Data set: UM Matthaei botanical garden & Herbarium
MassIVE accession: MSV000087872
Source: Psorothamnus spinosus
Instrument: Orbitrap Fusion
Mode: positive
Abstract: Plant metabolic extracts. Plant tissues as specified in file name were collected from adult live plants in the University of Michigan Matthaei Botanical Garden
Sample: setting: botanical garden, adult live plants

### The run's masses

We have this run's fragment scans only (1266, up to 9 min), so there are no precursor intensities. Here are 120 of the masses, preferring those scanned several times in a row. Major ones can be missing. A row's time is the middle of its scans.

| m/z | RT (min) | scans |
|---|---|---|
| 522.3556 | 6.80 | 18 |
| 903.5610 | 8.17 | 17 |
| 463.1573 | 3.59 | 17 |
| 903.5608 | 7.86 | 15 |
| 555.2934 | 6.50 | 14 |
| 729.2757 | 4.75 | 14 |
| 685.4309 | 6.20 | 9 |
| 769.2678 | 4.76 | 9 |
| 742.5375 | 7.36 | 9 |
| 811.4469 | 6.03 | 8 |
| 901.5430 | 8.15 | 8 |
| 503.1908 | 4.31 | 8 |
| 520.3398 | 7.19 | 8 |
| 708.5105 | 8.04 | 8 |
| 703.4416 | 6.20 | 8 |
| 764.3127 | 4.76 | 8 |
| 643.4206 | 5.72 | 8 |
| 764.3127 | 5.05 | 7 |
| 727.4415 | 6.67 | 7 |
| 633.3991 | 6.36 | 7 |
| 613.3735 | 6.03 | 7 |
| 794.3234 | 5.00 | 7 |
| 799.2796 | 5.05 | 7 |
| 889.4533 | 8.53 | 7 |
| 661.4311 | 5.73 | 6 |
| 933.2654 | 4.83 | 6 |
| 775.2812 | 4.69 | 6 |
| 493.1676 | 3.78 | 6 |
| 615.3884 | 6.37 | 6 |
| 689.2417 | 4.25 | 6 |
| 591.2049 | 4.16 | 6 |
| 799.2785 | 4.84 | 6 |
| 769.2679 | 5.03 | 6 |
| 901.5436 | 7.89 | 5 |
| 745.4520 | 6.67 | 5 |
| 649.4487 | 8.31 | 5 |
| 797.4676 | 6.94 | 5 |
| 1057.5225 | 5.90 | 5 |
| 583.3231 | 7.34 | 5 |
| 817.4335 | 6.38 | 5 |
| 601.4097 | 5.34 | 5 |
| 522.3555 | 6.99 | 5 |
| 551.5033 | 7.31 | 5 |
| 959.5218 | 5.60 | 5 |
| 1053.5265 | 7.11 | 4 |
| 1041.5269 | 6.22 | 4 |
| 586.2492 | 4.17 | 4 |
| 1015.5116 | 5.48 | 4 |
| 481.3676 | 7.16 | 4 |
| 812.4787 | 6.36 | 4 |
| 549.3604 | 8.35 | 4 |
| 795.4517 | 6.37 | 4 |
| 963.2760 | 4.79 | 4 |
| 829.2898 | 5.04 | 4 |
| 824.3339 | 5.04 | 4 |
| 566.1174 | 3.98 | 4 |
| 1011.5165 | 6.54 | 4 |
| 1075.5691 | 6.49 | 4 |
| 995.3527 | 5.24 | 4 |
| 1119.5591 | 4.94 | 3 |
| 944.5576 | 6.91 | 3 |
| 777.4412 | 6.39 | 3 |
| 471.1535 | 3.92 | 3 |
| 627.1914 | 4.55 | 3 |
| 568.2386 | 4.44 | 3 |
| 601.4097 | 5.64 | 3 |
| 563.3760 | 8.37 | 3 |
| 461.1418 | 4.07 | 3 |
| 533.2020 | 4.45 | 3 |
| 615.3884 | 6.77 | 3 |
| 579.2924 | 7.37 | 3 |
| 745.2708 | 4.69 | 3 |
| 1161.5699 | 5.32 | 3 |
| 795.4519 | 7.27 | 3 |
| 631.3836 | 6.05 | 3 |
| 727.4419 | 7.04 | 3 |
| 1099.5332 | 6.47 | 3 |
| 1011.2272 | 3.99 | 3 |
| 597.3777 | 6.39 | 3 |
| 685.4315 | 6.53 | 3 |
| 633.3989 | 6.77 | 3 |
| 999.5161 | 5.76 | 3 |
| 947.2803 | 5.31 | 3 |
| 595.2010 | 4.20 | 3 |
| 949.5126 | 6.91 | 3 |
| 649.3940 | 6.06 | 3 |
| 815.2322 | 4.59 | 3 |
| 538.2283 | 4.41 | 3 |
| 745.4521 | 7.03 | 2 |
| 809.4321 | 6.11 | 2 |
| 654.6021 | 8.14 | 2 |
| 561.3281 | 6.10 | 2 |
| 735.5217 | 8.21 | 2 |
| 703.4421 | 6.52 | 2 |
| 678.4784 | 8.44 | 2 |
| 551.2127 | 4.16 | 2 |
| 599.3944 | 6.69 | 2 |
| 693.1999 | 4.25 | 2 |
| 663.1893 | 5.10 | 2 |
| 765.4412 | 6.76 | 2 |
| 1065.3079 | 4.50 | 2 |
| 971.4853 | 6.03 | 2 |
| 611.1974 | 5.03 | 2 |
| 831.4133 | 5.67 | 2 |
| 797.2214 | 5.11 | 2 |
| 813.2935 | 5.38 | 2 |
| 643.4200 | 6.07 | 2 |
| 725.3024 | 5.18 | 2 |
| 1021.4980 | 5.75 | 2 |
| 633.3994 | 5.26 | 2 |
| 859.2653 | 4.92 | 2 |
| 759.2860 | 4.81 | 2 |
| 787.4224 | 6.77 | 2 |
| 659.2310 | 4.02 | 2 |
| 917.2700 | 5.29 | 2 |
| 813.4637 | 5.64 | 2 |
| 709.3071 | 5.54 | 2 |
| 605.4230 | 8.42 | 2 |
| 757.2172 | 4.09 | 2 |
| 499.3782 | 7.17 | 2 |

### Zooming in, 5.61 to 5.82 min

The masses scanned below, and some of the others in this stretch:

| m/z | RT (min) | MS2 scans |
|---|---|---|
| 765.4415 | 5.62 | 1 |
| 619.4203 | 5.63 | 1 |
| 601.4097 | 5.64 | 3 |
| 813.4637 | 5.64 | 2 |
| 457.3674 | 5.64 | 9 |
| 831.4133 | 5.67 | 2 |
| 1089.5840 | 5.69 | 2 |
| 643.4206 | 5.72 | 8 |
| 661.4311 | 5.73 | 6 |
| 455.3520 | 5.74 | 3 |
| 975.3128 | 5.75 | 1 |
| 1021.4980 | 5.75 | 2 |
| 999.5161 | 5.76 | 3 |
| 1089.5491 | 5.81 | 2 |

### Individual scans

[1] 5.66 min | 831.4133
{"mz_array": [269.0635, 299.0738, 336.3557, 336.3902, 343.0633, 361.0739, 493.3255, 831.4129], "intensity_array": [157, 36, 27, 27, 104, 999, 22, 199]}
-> Ion C42H64NaO15+, likely [M+Na]+ of C42H64O15; structure open.

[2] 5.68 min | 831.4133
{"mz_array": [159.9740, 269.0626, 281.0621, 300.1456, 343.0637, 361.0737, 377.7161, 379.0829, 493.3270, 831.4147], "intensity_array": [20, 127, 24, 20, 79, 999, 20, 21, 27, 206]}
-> Ion C42H64NaO15+, likely [M+Na]+ of C42H64O15; structure open.

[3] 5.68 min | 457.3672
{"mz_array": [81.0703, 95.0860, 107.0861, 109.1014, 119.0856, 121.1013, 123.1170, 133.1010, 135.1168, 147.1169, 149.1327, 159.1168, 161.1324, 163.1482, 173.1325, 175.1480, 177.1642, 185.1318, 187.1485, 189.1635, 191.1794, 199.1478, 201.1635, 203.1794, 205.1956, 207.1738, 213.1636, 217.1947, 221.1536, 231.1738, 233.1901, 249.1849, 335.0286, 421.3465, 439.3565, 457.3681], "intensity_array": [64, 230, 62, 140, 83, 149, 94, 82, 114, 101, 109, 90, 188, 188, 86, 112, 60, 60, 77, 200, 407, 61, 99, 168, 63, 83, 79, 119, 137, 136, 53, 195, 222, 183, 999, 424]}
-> Assigned ions: 439.3565 C30H47O2+, 249.1849 C16H25O2+, 191.1794 C14H23+, 189.1635 C14H21+, 161.1324 C12H17+, 95.0860 C7H11+. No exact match. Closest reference: Obeticholic acid, CCC1C(O)C2C3CCC(C(C)CCC(=O)O)C3(C)CCC2C2(C)CCC(O)CC12 ([M+H-H2O]+ 403.3207), shifted by +54.0470 (+C4H6). That gives C30H49O3+. The scaffold is a hypothesis.

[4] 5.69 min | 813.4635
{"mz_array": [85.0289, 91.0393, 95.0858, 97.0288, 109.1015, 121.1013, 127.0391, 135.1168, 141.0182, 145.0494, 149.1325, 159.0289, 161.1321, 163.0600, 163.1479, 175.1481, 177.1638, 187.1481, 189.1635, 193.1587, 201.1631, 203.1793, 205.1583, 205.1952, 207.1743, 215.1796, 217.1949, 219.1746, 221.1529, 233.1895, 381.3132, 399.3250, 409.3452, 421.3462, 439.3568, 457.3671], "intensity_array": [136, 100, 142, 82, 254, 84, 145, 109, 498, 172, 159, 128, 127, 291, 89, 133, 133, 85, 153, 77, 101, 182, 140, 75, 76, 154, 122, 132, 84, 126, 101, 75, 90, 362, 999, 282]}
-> Fragments: 457.3671 C30H49O3+, 439.3568 C30H47O2+, 421.3462 C30H45O+, 163.0600 C6H11O5+, 141.0182 C6H5O4+, 109.1015 C8H13+. [M+H]+ of C42H68O15; a weak lead is Kudzusaponin SA1, CC1(C)CC2C3=CCC4C5(C)CCC(OC6OC(C(=O)O)C(O)C(O)C6OC6OC(CO)C(O)C(O)C6O)C(C)(CO)C5CCC4(C)C3(C)CCC2(C)C(O)C1O or something close to it.
Candidates for C42H68O15 [M+H]+, with the chance of each:
Kudzusaponin SA1, CC1(C)CC2C3=CCC4C5(C)CCC(OC6OC(C(=O)O)C(O)C(O)C6OC6OC(CO)C(O)C(O)C6O)C(C)(CO)C5CCC4(C)C3(C)CCC2(C)C(O)C1O (0.16)
something else (0.84)

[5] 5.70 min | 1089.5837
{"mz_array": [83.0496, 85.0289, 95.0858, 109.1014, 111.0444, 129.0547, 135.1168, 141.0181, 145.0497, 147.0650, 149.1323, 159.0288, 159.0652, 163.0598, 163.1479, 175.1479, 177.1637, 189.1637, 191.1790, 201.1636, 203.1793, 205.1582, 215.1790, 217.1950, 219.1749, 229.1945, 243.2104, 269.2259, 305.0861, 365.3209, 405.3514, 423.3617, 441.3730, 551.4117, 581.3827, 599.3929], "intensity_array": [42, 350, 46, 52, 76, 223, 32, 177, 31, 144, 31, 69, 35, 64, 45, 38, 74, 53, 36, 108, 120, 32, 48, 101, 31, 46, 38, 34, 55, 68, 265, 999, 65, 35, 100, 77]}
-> [M+H]+ of C54H88O22; a weak lead is CC1OC(OC2C(OC3C(OC4CCC5(C)C(CCC6(C)C5CC=C5C7CC(C)(C)CC(OC8OC(C)C(O)C(O)C8O)C7(C)CCC56C)C4(C)CO)OC(C(=O)O)C(O)C3O)OC(CO)C(O)C2O)C(O)C(O)C1O or something close to it.

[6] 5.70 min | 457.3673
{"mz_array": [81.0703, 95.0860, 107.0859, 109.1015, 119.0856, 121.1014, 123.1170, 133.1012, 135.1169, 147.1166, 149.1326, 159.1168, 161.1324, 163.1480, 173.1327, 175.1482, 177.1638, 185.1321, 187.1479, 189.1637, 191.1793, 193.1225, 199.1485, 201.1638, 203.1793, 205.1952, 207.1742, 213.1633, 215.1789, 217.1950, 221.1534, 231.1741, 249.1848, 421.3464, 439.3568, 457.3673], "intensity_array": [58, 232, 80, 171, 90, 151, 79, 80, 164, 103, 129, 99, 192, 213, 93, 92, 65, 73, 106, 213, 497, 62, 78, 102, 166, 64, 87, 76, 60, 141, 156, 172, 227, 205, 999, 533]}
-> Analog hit: Panaxadiol | CC1(C)CCCC(C)(C2CCC3(C)C2C(O)CC2C4(C)CCC(O)C(C)(C)C4CCC23C)O1 | [M+H-H2O]+ | delta +13.9793 | +O -H2. Ion formula C30H49O3+. Treat the relationship as a lead only.

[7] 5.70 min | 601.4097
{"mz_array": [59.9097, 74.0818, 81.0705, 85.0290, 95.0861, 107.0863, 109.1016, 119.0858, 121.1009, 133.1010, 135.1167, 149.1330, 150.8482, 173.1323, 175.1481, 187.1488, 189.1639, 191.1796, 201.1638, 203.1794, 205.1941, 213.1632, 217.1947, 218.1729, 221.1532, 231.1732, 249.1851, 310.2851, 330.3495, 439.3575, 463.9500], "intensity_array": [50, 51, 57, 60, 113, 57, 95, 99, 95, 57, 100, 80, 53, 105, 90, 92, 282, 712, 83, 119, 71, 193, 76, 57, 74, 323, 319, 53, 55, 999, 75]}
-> Ion formula C36H57O7+; adduct and structure open.

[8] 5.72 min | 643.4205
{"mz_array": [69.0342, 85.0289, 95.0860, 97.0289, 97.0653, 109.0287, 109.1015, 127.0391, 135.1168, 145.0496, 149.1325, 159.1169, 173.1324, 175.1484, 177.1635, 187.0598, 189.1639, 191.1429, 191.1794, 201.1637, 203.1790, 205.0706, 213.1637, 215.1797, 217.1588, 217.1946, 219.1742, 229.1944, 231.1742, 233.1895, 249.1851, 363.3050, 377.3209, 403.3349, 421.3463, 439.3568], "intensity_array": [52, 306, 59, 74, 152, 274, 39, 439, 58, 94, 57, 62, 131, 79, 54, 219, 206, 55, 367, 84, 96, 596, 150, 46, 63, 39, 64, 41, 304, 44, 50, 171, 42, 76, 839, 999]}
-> Assigned ions: 439.3568 C30H47O2+, 421.3463 C30H45O+, 205.0706 C8H13O6+, 127.0391 C6H7O3+. Ion formula C38H59O8+; adduct and structure open. Class: Prenol lipids.

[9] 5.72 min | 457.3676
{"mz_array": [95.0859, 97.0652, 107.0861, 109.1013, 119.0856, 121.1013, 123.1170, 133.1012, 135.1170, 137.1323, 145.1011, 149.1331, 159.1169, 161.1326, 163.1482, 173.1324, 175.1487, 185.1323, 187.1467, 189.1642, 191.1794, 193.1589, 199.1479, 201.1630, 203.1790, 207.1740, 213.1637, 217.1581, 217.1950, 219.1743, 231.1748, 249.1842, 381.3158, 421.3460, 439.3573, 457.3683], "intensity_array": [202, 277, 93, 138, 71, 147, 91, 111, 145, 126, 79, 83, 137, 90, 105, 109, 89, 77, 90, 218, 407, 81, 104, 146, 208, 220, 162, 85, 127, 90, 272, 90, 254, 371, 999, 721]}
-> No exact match. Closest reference: Panaxadiol, CC1(C)CCCC(C)(C2CCC3(C)C2C(O)CC2C4(C)CCC(O)C(C)(C)C4CCC23C)O1 ([M+H-H2O]+ 443.3884), shifted by +13.9793 (+O -H2). That gives C30H49O3+. The formula is firmer than the structure.

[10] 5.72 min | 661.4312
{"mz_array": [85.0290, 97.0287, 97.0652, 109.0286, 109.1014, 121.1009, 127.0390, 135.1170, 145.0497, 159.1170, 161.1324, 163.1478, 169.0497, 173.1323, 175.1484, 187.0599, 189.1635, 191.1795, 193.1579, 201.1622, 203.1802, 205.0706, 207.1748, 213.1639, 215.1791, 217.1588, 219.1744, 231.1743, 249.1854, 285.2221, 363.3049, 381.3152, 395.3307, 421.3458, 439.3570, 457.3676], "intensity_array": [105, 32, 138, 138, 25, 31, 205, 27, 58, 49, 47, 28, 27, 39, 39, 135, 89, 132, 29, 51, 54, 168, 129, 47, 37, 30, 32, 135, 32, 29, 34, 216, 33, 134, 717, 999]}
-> Ion C38H61O9+, likely [M+H]+ of C38H60O9; structure open.

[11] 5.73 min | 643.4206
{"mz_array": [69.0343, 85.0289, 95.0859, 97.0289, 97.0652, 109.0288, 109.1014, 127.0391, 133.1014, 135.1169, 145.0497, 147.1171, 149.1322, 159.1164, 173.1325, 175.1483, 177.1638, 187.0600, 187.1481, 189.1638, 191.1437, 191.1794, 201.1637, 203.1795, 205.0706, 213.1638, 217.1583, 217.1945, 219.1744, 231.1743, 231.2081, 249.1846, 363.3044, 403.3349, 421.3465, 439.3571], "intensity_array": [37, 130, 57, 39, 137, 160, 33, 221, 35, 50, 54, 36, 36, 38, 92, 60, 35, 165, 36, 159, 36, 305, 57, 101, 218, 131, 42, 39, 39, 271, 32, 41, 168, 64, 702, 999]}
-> Elutes with scan 10, and the two masses fit one molecule, C38H60O9, as [M+H]+ there and [M+H-H2O]+ here. That would make the ion C38H59O8+.

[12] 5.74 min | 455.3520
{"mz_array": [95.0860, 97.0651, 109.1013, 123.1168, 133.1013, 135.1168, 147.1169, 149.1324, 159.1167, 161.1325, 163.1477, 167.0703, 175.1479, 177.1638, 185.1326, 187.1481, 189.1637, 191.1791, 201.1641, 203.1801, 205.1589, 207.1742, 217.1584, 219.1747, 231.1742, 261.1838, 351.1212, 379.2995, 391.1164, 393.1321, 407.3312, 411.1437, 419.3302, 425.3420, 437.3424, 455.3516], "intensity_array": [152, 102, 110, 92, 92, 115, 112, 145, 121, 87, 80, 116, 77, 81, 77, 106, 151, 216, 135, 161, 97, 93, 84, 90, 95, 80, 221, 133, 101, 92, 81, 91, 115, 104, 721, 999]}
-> Ion formula C30H47O3+; adduct and structure open. Class: Prenol lipids. May be an in-source fragment.

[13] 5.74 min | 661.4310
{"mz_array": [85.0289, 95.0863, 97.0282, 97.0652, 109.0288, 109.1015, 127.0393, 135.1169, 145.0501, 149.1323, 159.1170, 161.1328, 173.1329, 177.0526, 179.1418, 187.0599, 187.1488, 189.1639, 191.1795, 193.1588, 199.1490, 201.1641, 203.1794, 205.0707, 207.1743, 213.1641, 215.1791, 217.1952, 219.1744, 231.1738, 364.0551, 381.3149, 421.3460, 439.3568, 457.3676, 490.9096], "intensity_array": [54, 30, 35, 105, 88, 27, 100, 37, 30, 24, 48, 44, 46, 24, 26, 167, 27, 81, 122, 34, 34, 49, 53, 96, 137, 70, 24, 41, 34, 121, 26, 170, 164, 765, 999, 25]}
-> Fragments: 457.3676 C30H49O3+, 439.3568 C30H47O2+, 421.3460 C30H45O+, 381.3149 C27H41O+, 207.1743 C14H23O+, 187.0599 C8H11O5+. Ion C38H61O9+, likely [M+H]+ of C38H60O9; structure open.

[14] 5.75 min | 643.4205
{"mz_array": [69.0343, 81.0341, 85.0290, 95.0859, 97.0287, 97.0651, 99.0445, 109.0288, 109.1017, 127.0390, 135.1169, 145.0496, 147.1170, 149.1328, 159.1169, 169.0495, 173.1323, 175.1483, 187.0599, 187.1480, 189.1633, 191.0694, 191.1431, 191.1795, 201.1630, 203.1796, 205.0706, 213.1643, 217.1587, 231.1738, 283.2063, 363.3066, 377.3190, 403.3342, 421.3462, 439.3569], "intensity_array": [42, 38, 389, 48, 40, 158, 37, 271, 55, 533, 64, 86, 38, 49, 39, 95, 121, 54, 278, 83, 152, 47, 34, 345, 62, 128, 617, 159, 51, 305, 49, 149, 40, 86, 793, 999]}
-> Elutes with scan 10, and together they fit one molecule, C38H60O9, as [M+H]+ there and [M+H-H2O]+ here. The ion is then C38H59O8+.

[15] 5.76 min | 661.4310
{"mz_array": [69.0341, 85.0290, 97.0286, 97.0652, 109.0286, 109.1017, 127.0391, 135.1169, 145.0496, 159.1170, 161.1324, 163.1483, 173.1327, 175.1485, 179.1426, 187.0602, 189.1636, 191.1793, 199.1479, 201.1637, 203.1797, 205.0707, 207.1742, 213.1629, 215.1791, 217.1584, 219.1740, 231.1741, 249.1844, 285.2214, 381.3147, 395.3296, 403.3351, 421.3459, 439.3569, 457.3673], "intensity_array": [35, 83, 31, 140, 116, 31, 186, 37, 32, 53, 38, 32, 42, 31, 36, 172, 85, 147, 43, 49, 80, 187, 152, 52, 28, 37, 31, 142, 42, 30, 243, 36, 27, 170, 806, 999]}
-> Ion C38H61O9+, likely [M+H]+ of C38H60O9; structure open.

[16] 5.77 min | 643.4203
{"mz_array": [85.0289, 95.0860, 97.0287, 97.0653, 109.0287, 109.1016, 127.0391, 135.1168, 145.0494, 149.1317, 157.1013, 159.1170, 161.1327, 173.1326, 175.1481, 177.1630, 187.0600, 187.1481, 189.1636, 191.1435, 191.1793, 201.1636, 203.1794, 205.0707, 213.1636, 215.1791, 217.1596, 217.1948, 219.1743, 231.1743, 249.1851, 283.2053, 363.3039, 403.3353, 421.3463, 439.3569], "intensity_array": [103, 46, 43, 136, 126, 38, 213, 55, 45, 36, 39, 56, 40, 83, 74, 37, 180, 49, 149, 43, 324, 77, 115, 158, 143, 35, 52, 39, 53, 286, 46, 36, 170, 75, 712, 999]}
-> Comes out with scan 10, and the two masses fit one molecule, C38H60O9, as [M+H]+ there and [M+H-H2O]+ here. So this ion is probably C38H59O8+.

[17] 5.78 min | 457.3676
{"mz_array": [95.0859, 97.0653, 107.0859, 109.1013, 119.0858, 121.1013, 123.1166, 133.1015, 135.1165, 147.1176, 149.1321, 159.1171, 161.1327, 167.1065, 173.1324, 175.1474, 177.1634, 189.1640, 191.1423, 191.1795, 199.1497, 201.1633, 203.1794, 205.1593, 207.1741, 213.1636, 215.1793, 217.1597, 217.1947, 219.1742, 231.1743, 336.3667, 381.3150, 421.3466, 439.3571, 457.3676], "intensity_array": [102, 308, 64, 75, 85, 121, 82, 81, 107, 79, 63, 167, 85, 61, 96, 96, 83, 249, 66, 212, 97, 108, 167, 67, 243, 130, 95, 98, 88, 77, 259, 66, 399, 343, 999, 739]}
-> Ion formula C30H49O3+; adduct and structure open. May be an in-source fragment.

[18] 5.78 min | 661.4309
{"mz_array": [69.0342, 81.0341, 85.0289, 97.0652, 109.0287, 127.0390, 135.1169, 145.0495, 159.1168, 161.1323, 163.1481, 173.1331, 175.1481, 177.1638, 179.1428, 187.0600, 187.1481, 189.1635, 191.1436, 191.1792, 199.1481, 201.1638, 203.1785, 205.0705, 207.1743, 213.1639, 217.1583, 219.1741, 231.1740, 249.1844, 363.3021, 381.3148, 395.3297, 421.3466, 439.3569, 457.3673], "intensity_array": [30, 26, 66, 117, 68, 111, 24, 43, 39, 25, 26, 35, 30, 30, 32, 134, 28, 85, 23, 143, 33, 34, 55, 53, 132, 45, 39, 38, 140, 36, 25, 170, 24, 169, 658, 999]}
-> Ion C38H61O9+, likely [M+H]+ of C38H60O9; structure open.

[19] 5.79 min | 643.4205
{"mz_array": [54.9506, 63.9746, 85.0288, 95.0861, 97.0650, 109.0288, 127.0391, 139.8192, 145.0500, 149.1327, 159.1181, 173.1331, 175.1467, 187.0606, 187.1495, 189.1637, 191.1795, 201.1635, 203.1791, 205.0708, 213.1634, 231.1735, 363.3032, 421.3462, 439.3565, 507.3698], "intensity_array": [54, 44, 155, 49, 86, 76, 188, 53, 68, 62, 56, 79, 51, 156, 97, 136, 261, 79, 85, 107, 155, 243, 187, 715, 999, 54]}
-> Appears at about the same time as scan 10, and together they fit one molecule, C38H60O9, as [M+H]+ there and [M+H-H2O]+ here. The ion is then C38H59O8+.

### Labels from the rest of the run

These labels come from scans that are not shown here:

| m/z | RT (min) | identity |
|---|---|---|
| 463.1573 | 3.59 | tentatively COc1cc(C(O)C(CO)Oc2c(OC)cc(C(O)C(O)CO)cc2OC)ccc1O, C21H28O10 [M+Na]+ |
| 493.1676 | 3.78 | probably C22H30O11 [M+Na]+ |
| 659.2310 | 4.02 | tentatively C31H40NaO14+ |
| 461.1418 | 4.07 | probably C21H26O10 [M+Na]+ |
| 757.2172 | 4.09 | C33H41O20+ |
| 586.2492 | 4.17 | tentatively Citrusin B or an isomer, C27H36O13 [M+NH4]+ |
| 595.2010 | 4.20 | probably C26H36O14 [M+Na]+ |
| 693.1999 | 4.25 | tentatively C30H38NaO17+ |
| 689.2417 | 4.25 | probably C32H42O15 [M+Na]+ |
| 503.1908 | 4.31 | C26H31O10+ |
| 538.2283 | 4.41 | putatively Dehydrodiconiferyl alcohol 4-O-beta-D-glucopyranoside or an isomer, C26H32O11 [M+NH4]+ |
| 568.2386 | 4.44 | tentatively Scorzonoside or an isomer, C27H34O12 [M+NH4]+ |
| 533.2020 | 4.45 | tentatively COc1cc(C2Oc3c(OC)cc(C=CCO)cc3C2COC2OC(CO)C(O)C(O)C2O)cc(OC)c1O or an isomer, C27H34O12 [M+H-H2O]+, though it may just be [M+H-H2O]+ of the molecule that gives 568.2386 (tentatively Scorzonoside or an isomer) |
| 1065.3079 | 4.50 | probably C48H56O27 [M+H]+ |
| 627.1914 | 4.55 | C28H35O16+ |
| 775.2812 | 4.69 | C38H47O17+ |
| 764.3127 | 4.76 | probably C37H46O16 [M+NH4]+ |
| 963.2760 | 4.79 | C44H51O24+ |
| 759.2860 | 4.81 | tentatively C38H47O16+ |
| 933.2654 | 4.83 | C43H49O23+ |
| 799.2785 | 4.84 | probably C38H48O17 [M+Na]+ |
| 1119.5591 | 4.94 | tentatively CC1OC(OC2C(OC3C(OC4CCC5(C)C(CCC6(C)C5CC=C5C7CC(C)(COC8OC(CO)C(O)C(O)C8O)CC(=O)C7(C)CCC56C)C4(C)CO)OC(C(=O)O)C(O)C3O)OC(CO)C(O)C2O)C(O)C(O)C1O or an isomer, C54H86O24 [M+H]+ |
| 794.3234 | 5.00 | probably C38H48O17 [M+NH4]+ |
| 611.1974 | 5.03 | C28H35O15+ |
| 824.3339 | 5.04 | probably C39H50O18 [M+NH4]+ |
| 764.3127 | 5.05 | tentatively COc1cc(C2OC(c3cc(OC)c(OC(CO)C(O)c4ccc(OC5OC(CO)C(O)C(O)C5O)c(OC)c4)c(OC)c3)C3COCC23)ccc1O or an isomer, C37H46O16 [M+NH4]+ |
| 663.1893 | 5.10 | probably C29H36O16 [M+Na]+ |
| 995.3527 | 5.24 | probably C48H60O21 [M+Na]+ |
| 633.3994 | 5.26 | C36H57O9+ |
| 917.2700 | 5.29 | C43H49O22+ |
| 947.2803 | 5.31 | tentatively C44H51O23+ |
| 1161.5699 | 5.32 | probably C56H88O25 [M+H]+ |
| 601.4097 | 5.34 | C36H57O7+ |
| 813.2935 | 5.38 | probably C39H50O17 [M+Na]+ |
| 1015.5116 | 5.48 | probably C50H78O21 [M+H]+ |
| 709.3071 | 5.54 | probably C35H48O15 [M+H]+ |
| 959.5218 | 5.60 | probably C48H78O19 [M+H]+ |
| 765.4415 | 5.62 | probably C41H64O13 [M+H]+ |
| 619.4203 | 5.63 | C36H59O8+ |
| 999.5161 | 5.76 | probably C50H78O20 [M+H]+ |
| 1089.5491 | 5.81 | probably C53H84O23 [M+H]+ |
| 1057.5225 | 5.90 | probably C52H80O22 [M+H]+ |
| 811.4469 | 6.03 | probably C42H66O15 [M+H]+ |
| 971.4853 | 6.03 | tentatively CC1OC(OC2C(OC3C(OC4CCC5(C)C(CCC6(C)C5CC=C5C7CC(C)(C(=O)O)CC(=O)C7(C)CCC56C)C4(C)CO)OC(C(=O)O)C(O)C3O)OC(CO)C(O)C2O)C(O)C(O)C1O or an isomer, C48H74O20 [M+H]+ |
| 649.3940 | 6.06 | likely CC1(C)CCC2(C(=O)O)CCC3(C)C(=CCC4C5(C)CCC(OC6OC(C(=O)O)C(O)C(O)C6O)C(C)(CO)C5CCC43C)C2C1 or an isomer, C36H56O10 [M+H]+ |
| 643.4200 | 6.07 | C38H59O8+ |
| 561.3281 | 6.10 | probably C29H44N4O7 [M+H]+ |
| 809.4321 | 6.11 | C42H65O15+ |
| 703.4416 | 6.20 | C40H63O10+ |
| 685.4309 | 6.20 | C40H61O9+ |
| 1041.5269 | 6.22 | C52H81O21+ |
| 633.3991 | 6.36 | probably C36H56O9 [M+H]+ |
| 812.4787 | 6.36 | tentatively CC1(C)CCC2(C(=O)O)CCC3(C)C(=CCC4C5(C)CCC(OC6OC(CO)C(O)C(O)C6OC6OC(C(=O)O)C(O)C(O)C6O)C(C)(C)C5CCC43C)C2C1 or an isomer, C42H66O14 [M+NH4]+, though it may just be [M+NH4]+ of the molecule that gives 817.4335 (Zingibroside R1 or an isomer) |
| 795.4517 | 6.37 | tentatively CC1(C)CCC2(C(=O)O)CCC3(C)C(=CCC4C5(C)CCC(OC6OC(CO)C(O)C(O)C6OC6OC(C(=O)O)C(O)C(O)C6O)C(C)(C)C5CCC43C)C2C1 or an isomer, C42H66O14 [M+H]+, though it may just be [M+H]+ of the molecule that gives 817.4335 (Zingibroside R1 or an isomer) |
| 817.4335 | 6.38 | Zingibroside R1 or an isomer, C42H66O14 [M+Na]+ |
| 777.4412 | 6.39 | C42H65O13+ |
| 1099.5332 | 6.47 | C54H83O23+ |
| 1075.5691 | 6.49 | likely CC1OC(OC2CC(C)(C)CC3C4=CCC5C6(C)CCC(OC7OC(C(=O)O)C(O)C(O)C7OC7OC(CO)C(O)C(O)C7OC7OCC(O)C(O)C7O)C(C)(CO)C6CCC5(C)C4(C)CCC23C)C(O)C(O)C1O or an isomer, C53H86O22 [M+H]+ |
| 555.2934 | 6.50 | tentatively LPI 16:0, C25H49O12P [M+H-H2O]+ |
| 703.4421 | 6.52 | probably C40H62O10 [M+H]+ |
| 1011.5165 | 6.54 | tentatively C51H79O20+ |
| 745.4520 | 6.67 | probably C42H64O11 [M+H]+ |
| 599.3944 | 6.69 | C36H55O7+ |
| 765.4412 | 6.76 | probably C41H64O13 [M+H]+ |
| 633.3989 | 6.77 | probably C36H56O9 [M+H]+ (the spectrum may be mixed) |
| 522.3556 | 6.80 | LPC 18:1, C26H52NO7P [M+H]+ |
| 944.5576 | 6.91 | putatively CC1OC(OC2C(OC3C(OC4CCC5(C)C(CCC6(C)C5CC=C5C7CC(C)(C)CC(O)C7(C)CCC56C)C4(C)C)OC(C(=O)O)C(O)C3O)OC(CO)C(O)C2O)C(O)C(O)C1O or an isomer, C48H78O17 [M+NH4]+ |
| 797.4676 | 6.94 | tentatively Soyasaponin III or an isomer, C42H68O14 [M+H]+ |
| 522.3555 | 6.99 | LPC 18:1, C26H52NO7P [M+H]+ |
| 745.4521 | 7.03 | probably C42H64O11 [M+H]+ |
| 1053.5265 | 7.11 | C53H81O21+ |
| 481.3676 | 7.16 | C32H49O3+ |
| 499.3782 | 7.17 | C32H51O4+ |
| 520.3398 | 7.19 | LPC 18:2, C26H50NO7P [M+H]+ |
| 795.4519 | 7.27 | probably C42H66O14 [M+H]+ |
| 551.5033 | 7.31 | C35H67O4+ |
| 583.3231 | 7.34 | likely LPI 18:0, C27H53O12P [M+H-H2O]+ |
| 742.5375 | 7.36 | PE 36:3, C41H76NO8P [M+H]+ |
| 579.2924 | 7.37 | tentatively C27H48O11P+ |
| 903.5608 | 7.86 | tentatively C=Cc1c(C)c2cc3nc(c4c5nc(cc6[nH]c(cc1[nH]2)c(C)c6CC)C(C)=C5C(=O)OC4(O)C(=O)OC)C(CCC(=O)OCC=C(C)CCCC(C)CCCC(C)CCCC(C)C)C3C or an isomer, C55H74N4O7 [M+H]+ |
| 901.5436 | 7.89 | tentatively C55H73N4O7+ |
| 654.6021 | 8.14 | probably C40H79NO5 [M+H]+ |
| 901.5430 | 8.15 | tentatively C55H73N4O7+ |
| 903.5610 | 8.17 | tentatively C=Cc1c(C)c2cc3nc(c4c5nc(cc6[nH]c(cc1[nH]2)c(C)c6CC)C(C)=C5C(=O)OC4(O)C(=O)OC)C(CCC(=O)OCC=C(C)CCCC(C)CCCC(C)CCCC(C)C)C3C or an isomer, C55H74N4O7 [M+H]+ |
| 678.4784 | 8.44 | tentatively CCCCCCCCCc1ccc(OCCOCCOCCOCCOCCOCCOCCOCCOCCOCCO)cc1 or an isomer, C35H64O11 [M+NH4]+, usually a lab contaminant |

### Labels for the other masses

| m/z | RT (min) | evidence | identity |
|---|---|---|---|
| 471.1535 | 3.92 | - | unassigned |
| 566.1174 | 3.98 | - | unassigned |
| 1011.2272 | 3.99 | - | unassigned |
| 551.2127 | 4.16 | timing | probably [M+H-H2O]+ of the molecule that gives 586.2492 (tentatively Citrusin B or an isomer) |
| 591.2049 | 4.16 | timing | probably [M+Na]+ of the molecule that gives 586.2492 (tentatively Citrusin B or an isomer) |
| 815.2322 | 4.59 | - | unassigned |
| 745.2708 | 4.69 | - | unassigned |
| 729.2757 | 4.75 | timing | probably [M+H-H2O]+ of the molecule that gives 764.3127 (C37H46O16) |
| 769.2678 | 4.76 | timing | probably [M+Na]+ of the molecule that gives 764.3127 (C37H46O16) |
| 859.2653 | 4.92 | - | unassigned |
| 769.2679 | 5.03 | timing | probably [M+Na]+ of the molecule that gives 764.3127 (C37H46O16) |
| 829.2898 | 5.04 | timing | probably [M+Na]+ of the molecule that gives 824.3339 (C39H50O18) |
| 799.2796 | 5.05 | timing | probably [M+Na]+ of the molecule that gives 794.3234 (C38H48O17) |
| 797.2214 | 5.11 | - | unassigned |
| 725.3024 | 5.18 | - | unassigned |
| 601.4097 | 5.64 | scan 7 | C36H57O7+ |
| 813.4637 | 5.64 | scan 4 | tentatively Kudzusaponin SA1 or an isomer, C42H68O15 [M+H]+ |
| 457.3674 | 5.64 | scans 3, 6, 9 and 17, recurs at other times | C30H49O3+ (perhaps background, or a peak's tail) |
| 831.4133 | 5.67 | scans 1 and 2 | probably C42H64O15 [M+Na]+ |
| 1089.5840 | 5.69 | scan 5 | tentatively CC1OC(OC2C(OC3C(OC4CCC5(C)C(CCC6(C)C5CC=C5C7CC(C)(C)CC(OC8OC(C)C(O)C(O)C8O)C7(C)CCC56C)C4(C)CO)OC(C(=O)O)C(O)C3O)OC(CO)C(O)C2O)C(O)C(O)C1O or an isomer, C54H88O22 [M+H]+ |
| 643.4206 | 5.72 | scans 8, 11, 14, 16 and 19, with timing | probably [M+H-H2O]+ of the molecule that gives 661.4311 (C38H60O9) |
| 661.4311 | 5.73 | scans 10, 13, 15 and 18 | probably C38H60O9 [M+H]+ |
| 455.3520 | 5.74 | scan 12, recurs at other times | C30H47O3+ (perhaps background, or a peak's tail) |
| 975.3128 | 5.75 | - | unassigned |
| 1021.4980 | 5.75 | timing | probably [M+Na]+ of the molecule that gives 999.5161 (C50H78O20) |
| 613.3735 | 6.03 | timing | probably [M+H-2H2O]+ of the molecule that gives 649.3940 (C36H56O10) |
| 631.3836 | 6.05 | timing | probably [M+H-H2O]+ of the molecule that gives 649.3940 (C36H56O10) |
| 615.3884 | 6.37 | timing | probably [M+H-H2O]+ of the molecule that gives 633.3991 (C36H56O9) |
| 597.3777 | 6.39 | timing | probably [M+H-2H2O]+ of the molecule that gives 633.3991 (C36H56O9) |
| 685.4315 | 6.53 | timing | probably [M+H-H2O]+ of the molecule that gives 703.4421 (C40H62O10) |
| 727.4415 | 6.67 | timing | probably [M+H-H2O]+ of the molecule that gives 745.4520 (C42H64O11) |
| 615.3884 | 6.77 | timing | probably [M+H-H2O]+ of the molecule that gives 633.3989 (C36H56O9) |
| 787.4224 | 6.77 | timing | probably [M+Na]+ of the molecule that gives 765.4412 (C41H64O13) |
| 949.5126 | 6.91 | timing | probably [M+Na]+ of the molecule that gives 944.5576 (C48H78O17) |
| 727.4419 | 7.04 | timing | probably [M+H-H2O]+ of the molecule that gives 745.4521 (C42H64O11) |
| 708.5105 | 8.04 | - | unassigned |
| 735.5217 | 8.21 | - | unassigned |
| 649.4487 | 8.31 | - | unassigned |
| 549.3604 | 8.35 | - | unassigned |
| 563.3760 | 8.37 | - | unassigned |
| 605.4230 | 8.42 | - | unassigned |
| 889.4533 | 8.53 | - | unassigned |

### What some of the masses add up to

- At 4.17 min, 3 masses probably come from one molecule, tentatively Citrusin B or an isomer (C27H36O13): 586.2492 [M+NH4]+, 591.2049 [M+Na]+ and 551.2127 [M+H-H2O]+.
- At 4.76 min, 3 masses probably come from one molecule, C37H46O16: 764.3127 [M+NH4]+, 769.2678 [M+Na]+ and 729.2757 [M+H-H2O]+.
- At 5.00 min, 2 masses probably come from one molecule, C38H48O17: 794.3234 [M+NH4]+ and 799.2796 [M+Na]+.
- At 5.04 min, 2 masses probably come from one molecule, C39H50O18: 824.3339 [M+NH4]+ and 829.2898 [M+Na]+.
- At 5.05 min, 2 masses probably come from one molecule, tentatively COc1cc(C2OC(c3cc(OC)c(OC(CO)C(O)c4ccc(OC5OC(CO)C(O)C(O)C5O)c(OC)c4)c(OC)c3)C3COCC23)ccc1O or an isomer (C37H46O16): 764.3127 [M+NH4]+ and 769.2679 [M+Na]+.
- At 5.73 min, 2 masses probably come from one molecule, C38H60O9: 661.4311 [M+H]+ and 643.4206 [M+H-H2O]+.
- At 5.76 min, 2 masses probably come from one molecule, C50H78O20: 999.5161 [M+H]+ and 1021.4980 [M+Na]+.
- At 6.06 min, 3 masses probably come from one molecule, likely CC1(C)CCC2(C(=O)O)CCC3(C)C(=CCC4C5(C)CCC(OC6OC(C(=O)O)C(O)C(O)C6O)C(C)(CO)C5CCC43C)C2C1 or an isomer (C36H56O10): 649.3940 [M+H]+, 631.3836 [M+H-H2O]+ and 613.3735 [M+H-2H2O]+.
- At 6.36 min, 3 masses probably come from one molecule, C36H56O9: 633.3991 [M+H]+, 615.3884 [M+H-H2O]+ and 597.3777 [M+H-2H2O]+.
- At 6.52 min, 2 masses probably come from one molecule, C40H62O10: 703.4421 [M+H]+ and 685.4315 [M+H-H2O]+.
- At 6.67 min, 2 masses probably come from one molecule, C42H64O11: 745.4520 [M+H]+ and 727.4415 [M+H-H2O]+.
- At 6.76 min, 2 masses probably come from one molecule, C41H64O13: 765.4412 [M+H]+ and 787.4224 [M+Na]+.
- At 6.77 min, 2 masses probably come from one molecule, C36H56O9: 633.3989 [M+H]+ and 615.3884 [M+H-H2O]+.
- At 6.91 min, 2 masses probably come from one molecule, putatively CC1OC(OC2C(OC3C(OC4CCC5(C)C(CCC6(C)C5CC=C5C7CC(C)(C)CC(O)C7(C)CCC56C)C4(C)C)OC(C(=O)O)C(O)C3O)OC(CO)C(O)C2O)C(O)C(O)C1O or an isomer (C48H78O17): 944.5576 [M+NH4]+ and 949.5126 [M+Na]+.
- At 7.03 min, 2 masses probably come from one molecule, C42H64O11: 745.4521 [M+H]+ and 727.4419 [M+H-H2O]+.